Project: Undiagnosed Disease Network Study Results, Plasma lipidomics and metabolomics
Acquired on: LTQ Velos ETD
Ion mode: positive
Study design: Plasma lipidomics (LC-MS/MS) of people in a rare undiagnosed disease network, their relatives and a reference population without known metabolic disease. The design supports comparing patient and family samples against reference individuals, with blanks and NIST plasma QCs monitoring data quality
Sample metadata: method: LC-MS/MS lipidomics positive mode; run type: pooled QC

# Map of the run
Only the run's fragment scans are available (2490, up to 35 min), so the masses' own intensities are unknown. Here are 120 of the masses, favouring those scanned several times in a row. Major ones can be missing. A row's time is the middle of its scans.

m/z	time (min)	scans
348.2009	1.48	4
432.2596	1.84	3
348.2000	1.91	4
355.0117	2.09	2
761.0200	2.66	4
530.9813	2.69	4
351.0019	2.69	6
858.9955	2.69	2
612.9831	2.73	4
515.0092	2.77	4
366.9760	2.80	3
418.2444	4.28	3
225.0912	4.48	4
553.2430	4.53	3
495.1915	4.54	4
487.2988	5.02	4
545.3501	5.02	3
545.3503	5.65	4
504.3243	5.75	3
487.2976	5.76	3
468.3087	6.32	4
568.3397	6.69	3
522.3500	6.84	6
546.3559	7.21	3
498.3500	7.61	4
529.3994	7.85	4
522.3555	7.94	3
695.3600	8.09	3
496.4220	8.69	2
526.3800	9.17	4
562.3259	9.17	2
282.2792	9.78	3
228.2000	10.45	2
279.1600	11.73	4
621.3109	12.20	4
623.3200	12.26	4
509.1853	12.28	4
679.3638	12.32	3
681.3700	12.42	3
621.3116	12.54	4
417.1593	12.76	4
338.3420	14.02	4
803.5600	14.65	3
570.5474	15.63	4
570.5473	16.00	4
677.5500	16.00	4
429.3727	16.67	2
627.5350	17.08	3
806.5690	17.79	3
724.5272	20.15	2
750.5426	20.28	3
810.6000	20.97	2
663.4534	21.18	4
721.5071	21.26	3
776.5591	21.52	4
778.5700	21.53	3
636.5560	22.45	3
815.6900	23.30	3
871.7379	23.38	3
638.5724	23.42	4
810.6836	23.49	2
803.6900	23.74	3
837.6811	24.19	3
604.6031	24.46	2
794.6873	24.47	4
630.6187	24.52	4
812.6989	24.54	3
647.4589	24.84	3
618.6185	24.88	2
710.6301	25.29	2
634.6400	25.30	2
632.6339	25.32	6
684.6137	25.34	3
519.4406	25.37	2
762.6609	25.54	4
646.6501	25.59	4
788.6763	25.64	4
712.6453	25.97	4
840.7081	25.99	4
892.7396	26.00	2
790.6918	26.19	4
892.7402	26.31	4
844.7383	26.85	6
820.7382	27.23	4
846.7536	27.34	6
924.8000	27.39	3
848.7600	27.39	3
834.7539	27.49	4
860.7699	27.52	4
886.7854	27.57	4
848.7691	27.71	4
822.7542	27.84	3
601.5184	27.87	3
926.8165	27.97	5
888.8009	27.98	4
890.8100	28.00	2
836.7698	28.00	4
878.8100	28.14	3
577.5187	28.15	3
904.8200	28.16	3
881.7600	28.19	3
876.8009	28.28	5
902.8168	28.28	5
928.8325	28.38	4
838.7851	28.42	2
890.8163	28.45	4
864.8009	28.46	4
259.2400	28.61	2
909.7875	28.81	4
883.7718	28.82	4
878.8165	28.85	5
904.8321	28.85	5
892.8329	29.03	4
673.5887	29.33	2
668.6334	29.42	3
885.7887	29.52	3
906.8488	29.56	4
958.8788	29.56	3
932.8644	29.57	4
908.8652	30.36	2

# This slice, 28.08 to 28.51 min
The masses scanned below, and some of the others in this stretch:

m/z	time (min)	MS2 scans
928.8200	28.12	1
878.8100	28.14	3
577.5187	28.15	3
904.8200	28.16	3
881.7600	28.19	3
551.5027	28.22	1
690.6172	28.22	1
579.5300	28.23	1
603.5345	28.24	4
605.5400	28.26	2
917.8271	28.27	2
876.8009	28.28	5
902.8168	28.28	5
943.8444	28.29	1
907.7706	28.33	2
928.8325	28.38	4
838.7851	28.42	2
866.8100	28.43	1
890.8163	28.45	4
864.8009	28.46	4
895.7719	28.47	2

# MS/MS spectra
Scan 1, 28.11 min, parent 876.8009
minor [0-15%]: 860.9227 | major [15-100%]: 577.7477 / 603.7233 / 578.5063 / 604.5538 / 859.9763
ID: Ion formula probably C55H106NO6+.

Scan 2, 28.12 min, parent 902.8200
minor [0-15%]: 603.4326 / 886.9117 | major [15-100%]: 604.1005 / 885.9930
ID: Ion formula probably C57H108NO6+. This scan alone may not settle the call. Some main peaks are unassigned, so the spectrum may be mixed.

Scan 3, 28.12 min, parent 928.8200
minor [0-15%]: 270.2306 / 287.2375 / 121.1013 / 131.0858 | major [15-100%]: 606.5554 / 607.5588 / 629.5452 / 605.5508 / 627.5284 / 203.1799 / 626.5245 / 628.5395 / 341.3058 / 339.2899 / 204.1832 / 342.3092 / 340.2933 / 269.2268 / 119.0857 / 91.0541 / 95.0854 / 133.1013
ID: Ion formula probably C59H108NO6+. The selected precursor is its M+2 isotope peak.

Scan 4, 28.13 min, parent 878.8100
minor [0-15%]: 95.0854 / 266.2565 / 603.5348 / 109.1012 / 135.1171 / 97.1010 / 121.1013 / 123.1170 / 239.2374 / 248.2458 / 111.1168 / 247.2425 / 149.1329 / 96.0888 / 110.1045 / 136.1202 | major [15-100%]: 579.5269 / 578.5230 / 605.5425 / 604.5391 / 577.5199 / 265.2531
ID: Ion formula probably C55H106NO6+. The selected precursor is its M+2 isotope peak.

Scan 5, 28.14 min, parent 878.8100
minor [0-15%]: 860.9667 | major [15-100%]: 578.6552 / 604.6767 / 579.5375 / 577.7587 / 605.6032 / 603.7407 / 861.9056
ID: Ion formula probably C55H106NO6+. The selected precursor is its M+2 isotope peak.

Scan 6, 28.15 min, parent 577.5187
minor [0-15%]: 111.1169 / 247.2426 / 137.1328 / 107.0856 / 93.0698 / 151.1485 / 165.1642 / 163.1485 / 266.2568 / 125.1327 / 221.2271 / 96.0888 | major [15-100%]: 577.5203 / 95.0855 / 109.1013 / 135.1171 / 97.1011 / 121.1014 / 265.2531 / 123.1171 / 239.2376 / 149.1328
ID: Ion formula C37H69O4+; adduct and structure open.
Peaks: m/z 577.5203 C37H69O4+ (precursor); m/z 265.2531 C18H33O+; m/z 247.2426 C18H31+; m/z 239.2376 C16H31O+; m/z 221.2271 C16H29+; m/z 165.1642 C12H21+; m/z 163.1485 C12H19+; m/z 151.1485 C11H19+; m/z 149.1328 C11H17+; m/z 137.1328 C10H17+; m/z 135.1171 C10H15+; m/z 125.1327 C9H17+; m/z 123.1171 C9H15+; m/z 121.1014 C9H13+; m/z 111.1169 C8H15+; m/z 109.1013 C8H13+; m/z 107.0856 C8H11+; m/z 97.1011 C7H13+; m/z 95.0855 C7H11+; m/z 93.0698 C7H9+

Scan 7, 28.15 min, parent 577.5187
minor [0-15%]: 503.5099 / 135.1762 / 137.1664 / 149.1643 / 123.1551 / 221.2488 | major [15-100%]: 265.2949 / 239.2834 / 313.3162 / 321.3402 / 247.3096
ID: Ion formula C37H69O4+; adduct and structure open. This scan alone may not settle the call.

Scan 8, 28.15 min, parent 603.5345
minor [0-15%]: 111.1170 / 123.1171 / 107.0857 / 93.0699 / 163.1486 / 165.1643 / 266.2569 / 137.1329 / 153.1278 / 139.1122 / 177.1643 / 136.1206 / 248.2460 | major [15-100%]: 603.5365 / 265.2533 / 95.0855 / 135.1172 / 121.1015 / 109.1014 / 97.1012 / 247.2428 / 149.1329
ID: Ion formula C39H71O4+; adduct and structure open.
Peaks: m/z 603.5365 C39H71O4+ (precursor); m/z 265.2533 C18H33O+; m/z 247.2428 C18H31+; m/z 177.1643 C13H21+; m/z 165.1643 C12H21+; m/z 163.1486 C12H19+; m/z 153.1278 C10H17O+; m/z 149.1329 C11H17+; m/z 139.1122 C9H15O+; m/z 137.1329 C10H17+; m/z 135.1172 C10H15+; m/z 123.1171 C9H15+; m/z 121.1015 C9H13+; m/z 111.1170 C8H15+; m/z 109.1014 C8H13+; m/z 107.0857 C8H11+; m/z 97.1012 C7H13+; m/z 95.0855 C7H11+; m/z 93.0699 C7H9+

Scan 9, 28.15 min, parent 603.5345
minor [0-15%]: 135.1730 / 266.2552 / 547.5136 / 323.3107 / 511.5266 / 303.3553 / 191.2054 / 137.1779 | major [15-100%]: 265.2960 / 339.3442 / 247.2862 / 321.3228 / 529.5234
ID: Ion formula probably C39H71O4+.

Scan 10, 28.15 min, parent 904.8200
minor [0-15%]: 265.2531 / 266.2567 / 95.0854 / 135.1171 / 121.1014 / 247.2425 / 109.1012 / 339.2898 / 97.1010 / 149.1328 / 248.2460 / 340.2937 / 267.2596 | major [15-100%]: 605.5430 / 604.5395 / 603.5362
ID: Ion formula probably C57H108NO6+. The selected precursor is its M+2 isotope peak.

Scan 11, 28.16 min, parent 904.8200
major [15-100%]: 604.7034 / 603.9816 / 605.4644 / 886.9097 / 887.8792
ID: Ion formula probably C57H108NO6+. The selected precursor is its M+2 isotope peak.

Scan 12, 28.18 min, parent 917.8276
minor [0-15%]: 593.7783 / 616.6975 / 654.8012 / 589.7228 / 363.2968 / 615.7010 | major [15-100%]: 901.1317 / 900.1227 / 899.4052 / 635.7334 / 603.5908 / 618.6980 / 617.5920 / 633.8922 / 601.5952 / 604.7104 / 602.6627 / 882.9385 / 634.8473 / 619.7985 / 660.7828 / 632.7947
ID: Ion formula probably C57H109N2O6+. This ion alone may not settle the call.

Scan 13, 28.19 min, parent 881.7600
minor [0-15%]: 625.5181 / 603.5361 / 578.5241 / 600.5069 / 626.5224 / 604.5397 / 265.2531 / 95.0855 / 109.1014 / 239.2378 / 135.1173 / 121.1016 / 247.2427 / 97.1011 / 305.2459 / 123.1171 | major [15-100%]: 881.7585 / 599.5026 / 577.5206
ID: Ion C55H102NaO6+, likely [M+Na]+ of C55H102O6; structure open.
Peaks: m/z 881.7585 C55H102NaO6+ (precursor); m/z 625.5181 C39H70NaO4+; m/z 577.5206 C37H69O4+; m/z 265.2531 C18H33O+; m/z 239.2378 C16H31O+; m/z 109.1014 C8H13+; m/z 95.0855 C7H11+

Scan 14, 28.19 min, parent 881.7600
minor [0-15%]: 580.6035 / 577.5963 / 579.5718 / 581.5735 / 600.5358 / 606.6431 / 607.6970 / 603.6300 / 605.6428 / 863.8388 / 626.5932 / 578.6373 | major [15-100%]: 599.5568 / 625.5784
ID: Ion formula C55H102NaO6+; adduct and structure open. This scan alone may not settle the call.

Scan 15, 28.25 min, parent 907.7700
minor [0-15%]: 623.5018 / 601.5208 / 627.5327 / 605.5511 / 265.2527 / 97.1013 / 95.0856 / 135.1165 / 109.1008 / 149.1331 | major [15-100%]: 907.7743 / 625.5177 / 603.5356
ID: Ion C57H104NaO6+, likely [M+Na]+ of C57H104O6; structure open. Class: Glycerolipids.
Peaks: m/z 907.7743 C57H104NaO6+ (precursor); m/z 623.5018 C39H68NaO4+; m/z 601.5208 C39H69O4+; m/z 265.2527 C18H33O+; m/z 97.1013 C7H13+; m/z 95.0856 C7H11+

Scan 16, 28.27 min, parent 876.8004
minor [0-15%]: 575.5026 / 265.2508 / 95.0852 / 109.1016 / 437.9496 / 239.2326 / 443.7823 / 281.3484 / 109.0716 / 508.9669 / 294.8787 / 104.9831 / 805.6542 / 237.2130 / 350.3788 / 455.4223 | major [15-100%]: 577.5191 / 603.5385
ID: Level 3: TG 52:2 | C55H102O6 | [M+NH4]+.
Peaks: m/z 603.5385 C39H71O4+; m/z 577.5191 C37H69O4+; m/z 575.5026 C37H67O4+; m/z 350.3788 C24H48N+; m/z 109.1016 C8H13+; m/z 95.0852 C7H11+

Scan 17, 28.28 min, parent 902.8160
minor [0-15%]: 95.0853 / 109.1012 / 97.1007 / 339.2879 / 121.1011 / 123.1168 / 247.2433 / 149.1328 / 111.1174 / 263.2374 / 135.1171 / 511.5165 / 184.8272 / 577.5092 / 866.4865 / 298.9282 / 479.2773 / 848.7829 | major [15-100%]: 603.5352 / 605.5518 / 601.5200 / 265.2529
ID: Appears at about the same time as scan 15, and the two masses fit one molecule, C57H104O6, as [M+Na]+ there and [M+NH4]+ here. Level 3: TG 54:3 | C57H104O6 | [M+NH4]+.
Peaks: m/z 605.5518 C39H73O4+; m/z 603.5352 C39H71O4+; m/z 601.5200 C39H69O4+; m/z 339.2879 C21H39O3+; m/z 265.2529 C18H33O+; m/z 263.2374 C18H31O+; m/z 247.2433 C18H31+; m/z 149.1328 C11H17+; m/z 135.1171 C10H15+; m/z 123.1168 C9H15+; m/z 121.1011 C9H13+; m/z 111.1174 C8H15+; m/z 109.1012 C8H13+; m/z 97.1007 C7H13+; m/z 95.0853 C7H11+

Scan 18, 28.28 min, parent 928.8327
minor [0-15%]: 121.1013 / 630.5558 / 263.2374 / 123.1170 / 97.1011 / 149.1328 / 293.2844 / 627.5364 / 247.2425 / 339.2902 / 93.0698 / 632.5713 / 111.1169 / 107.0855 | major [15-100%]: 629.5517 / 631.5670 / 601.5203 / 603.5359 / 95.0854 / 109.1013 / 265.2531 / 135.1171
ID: [M+NH4]+ of TG 56:4, C59H106O6 (rule-based lipid annotation).
Peaks: m/z 631.5670 C41H75O4+; m/z 629.5517 C41H73O4+; m/z 627.5364 C41H71O4+; m/z 603.5359 C39H71O4+; m/z 601.5203 C39H69O4+; m/z 339.2902 C21H39O3+; m/z 293.2844 C20H37O+; m/z 265.2531 C18H33O+; m/z 263.2374 C18H31O+; m/z 247.2425 C18H31+; m/z 149.1328 C11H17+; m/z 135.1171 C10H15+; m/z 123.1170 C9H15+; m/z 121.1013 C9H13+; m/z 111.1169 C8H15+; m/z 109.1013 C8H13+; m/z 107.0855 C8H11+; m/z 97.1011 C7H13+; m/z 95.0854 C7H11+; m/z 93.0698 C7H9+

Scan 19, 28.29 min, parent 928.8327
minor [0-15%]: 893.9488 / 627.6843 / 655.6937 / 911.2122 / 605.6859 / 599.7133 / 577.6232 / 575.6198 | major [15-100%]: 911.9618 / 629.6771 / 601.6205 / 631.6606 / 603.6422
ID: Ion formula probably C59H110NO6+.

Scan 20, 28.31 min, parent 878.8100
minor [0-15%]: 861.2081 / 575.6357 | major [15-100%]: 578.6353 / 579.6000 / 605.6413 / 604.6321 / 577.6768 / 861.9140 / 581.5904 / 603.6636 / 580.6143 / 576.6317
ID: Ion formula probably C55H106NO6+. The selected precursor is its M+2 isotope peak.

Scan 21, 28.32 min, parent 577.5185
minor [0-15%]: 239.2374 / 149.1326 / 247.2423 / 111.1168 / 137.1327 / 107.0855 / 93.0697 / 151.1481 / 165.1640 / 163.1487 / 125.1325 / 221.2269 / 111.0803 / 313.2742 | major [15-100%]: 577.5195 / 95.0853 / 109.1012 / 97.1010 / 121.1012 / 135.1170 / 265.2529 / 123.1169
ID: Ion formula C37H69O4+; adduct and structure open.
Peaks: m/z 577.5195 C37H69O4+ (precursor); m/z 313.2742 C19H37O3+; m/z 265.2529 C18H33O+; m/z 247.2423 C18H31+; m/z 239.2374 C16H31O+; m/z 221.2269 C16H29+; m/z 165.1640 C12H21+; m/z 163.1487 C12H19+; m/z 151.1481 C11H19+; m/z 149.1326 C11H17+; m/z 137.1327 C10H17+; m/z 135.1170 C10H15+; m/z 125.1325 C9H17+; m/z 123.1169 C9H15+; m/z 121.1012 C9H13+; m/z 111.1168 C8H15+; m/z 111.0803 C7H11O+; m/z 109.1012 C8H13+; m/z 107.0855 C8H11+; m/z 97.1010 C7H13+; m/z 95.0853 C7H11+; m/z 93.0697 C7H9+

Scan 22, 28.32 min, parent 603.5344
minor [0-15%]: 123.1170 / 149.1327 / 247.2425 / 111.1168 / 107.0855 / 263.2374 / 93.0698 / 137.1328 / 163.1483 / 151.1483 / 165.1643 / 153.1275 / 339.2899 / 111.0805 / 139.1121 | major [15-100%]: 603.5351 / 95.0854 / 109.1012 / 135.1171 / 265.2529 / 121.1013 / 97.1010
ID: Ion formula C39H71O4+; adduct and structure open.
Peaks: m/z 603.5351 C39H71O4+ (precursor); m/z 339.2899 C21H39O3+; m/z 265.2529 C18H33O+; m/z 263.2374 C18H31O+; m/z 247.2425 C18H31+; m/z 165.1643 C12H21+; m/z 163.1483 C12H19+; m/z 153.1275 C10H17O+; m/z 151.1483 C11H19+; m/z 149.1327 C11H17+; m/z 139.1121 C9H15O+; m/z 137.1328 C10H17+; m/z 135.1171 C10H15+; m/z 123.1170 C9H15+; m/z 121.1013 C9H13+; m/z 111.1168 C8H15+; m/z 111.0805 C7H11O+; m/z 109.1012 C8H13+; m/z 107.0855 C8H11+; m/z 97.1010 C7H13+; m/z 95.0854 C7H11+; m/z 93.0698 C7H9+

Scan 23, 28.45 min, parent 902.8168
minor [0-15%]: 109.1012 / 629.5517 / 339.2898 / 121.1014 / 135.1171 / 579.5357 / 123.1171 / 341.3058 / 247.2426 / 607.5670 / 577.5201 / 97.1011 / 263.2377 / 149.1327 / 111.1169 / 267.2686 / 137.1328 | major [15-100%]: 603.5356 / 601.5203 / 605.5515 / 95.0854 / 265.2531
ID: This mass peaks at the same time as that of scan 15, and together they fit one molecule, C57H104O6, as [M+Na]+ there and [M+NH4]+ here. Level 3: TG 54:3 | C57H104O6 | [M+NH4]+.
Peaks: m/z 629.5517 C41H73O4+; m/z 607.5670 C39H75O4+; m/z 605.5515 C39H73O4+; m/z 603.5356 C39H71O4+; m/z 601.5203 C39H69O4+; m/z 579.5357 C37H71O4+; m/z 577.5201 C37H69O4+; m/z 341.3058 C21H41O3+; m/z 339.2898 C21H39O3+; m/z 267.2686 C18H35O+; m/z 265.2531 C18H33O+; m/z 263.2377 C18H31O+; m/z 247.2426 C18H31+; m/z 149.1327 C11H17+; m/z 137.1328 C10H17+; m/z 135.1171 C10H15+; m/z 123.1171 C9H15+; m/z 121.1014 C9H13+; m/z 111.1169 C8H15+; m/z 109.1012 C8H13+; m/z 97.1011 C7H13+; m/z 95.0854 C7H11+

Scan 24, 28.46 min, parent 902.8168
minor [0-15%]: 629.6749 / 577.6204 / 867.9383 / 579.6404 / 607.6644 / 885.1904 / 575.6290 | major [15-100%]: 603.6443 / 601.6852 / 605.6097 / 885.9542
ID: This mass peaks at the same time as that of scan 15, and the two masses fit one molecule, C57H104O6, as [M+Na]+ there and [M+NH4]+ here. That would make the ion C57H108NO6+.
Peaks: m/z 603.6443 C42H83O+

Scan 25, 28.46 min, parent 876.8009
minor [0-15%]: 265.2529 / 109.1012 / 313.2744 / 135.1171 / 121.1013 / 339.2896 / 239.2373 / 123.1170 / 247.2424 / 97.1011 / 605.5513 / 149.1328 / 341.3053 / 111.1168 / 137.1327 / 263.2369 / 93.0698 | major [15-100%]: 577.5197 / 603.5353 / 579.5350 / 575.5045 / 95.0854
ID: Level 3: TG 52:2 | C55H102O6 | [M+NH4]+. Only the total of carbons and double bonds is known.
Peaks: m/z 605.5513 C39H73O4+; m/z 603.5353 C39H71O4+; m/z 579.5350 C37H71O4+; m/z 577.5197 C37H69O4+; m/z 575.5045 C37H67O4+; m/z 339.2896 C21H39O3+; m/z 313.2744 C19H37O3+; m/z 265.2529 C18H33O+; m/z 247.2424 C18H31+; m/z 239.2373 C16H31O+; m/z 149.1328 C11H17+; m/z 135.1171 C10H15+; m/z 123.1170 C9H15+; m/z 121.1013 C9H13+; m/z 109.1012 C8H13+; m/z 97.1011 C7H13+; m/z 95.0854 C7H11+

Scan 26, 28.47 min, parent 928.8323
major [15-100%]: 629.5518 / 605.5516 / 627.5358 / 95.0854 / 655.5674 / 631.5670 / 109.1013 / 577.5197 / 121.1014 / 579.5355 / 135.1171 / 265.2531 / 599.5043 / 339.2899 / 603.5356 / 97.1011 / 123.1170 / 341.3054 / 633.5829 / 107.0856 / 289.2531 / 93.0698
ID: Level 3: TG 56:4 | C59H106O6 | [M+NH4]+.
Peaks: m/z 655.5674 C43H75O4+; m/z 633.5829 C41H77O4+; m/z 631.5670 C41H75O4+; m/z 629.5518 C41H73O4+; m/z 627.5358 C41H71O4+; m/z 605.5516 C39H73O4+; m/z 603.5356 C39H71O4+; m/z 599.5043 C39H67O4+; m/z 579.5355 C37H71O4+; m/z 577.5197 C37H69O4+; m/z 341.3054 C21H41O3+; m/z 339.2899 C21H39O3+; m/z 289.2531 C20H33O+; m/z 265.2531 C18H33O+; m/z 135.1171 C10H15+; m/z 123.1170 C9H15+; m/z 121.1014 C9H13+; m/z 109.1013 C8H13+; m/z 107.0856 C8H11+; m/z 97.1011 C7H13+; m/z 95.0854 C7H11+; m/z 93.0698 C7H9+

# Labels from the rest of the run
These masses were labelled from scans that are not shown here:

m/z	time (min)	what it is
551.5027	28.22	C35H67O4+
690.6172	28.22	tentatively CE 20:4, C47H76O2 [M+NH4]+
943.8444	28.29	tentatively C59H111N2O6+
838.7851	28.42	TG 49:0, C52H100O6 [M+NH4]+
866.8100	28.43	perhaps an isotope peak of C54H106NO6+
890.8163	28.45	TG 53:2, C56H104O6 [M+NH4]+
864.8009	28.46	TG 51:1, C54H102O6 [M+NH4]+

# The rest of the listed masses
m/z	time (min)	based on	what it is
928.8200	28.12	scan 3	perhaps an isotope peak of C59H108NO6+
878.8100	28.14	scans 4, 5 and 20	perhaps an isotope peak of C55H106NO6+
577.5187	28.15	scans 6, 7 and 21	C37H69O4+
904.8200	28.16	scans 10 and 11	perhaps an isotope peak of C57H108NO6+
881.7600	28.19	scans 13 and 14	probably C55H102O6 [M+Na]+
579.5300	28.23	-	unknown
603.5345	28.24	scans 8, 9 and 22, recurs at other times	C39H71O4+ (perhaps background, or a peak's tail)
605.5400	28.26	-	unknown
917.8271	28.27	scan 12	tentatively C57H109N2O6+
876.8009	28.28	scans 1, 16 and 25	TG 52:2, C55H102O6 [M+NH4]+
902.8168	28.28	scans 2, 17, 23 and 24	TG 54:3, C57H104O6 [M+NH4]+
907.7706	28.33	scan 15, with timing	probably [M+Na]+ of the molecule that gives 902.8168 (TG 54:3)
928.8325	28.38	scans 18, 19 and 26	TG 56:4, C59H106O6 [M+NH4]+
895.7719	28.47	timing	probably [M+Na]+ of the molecule that gives 890.8163 (TG 53:2)

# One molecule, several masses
- At 28.28 min, 2 masses probably come from one molecule, TG 54:3 (C57H104O6): 902.8168 [M+NH4]+ and 907.7706 [M+Na]+.
- At 28.45 min, 2 masses probably come from one molecule, TG 53:2 (C56H104O6): 890.8163 [M+NH4]+ and 895.7719 [M+Na]+.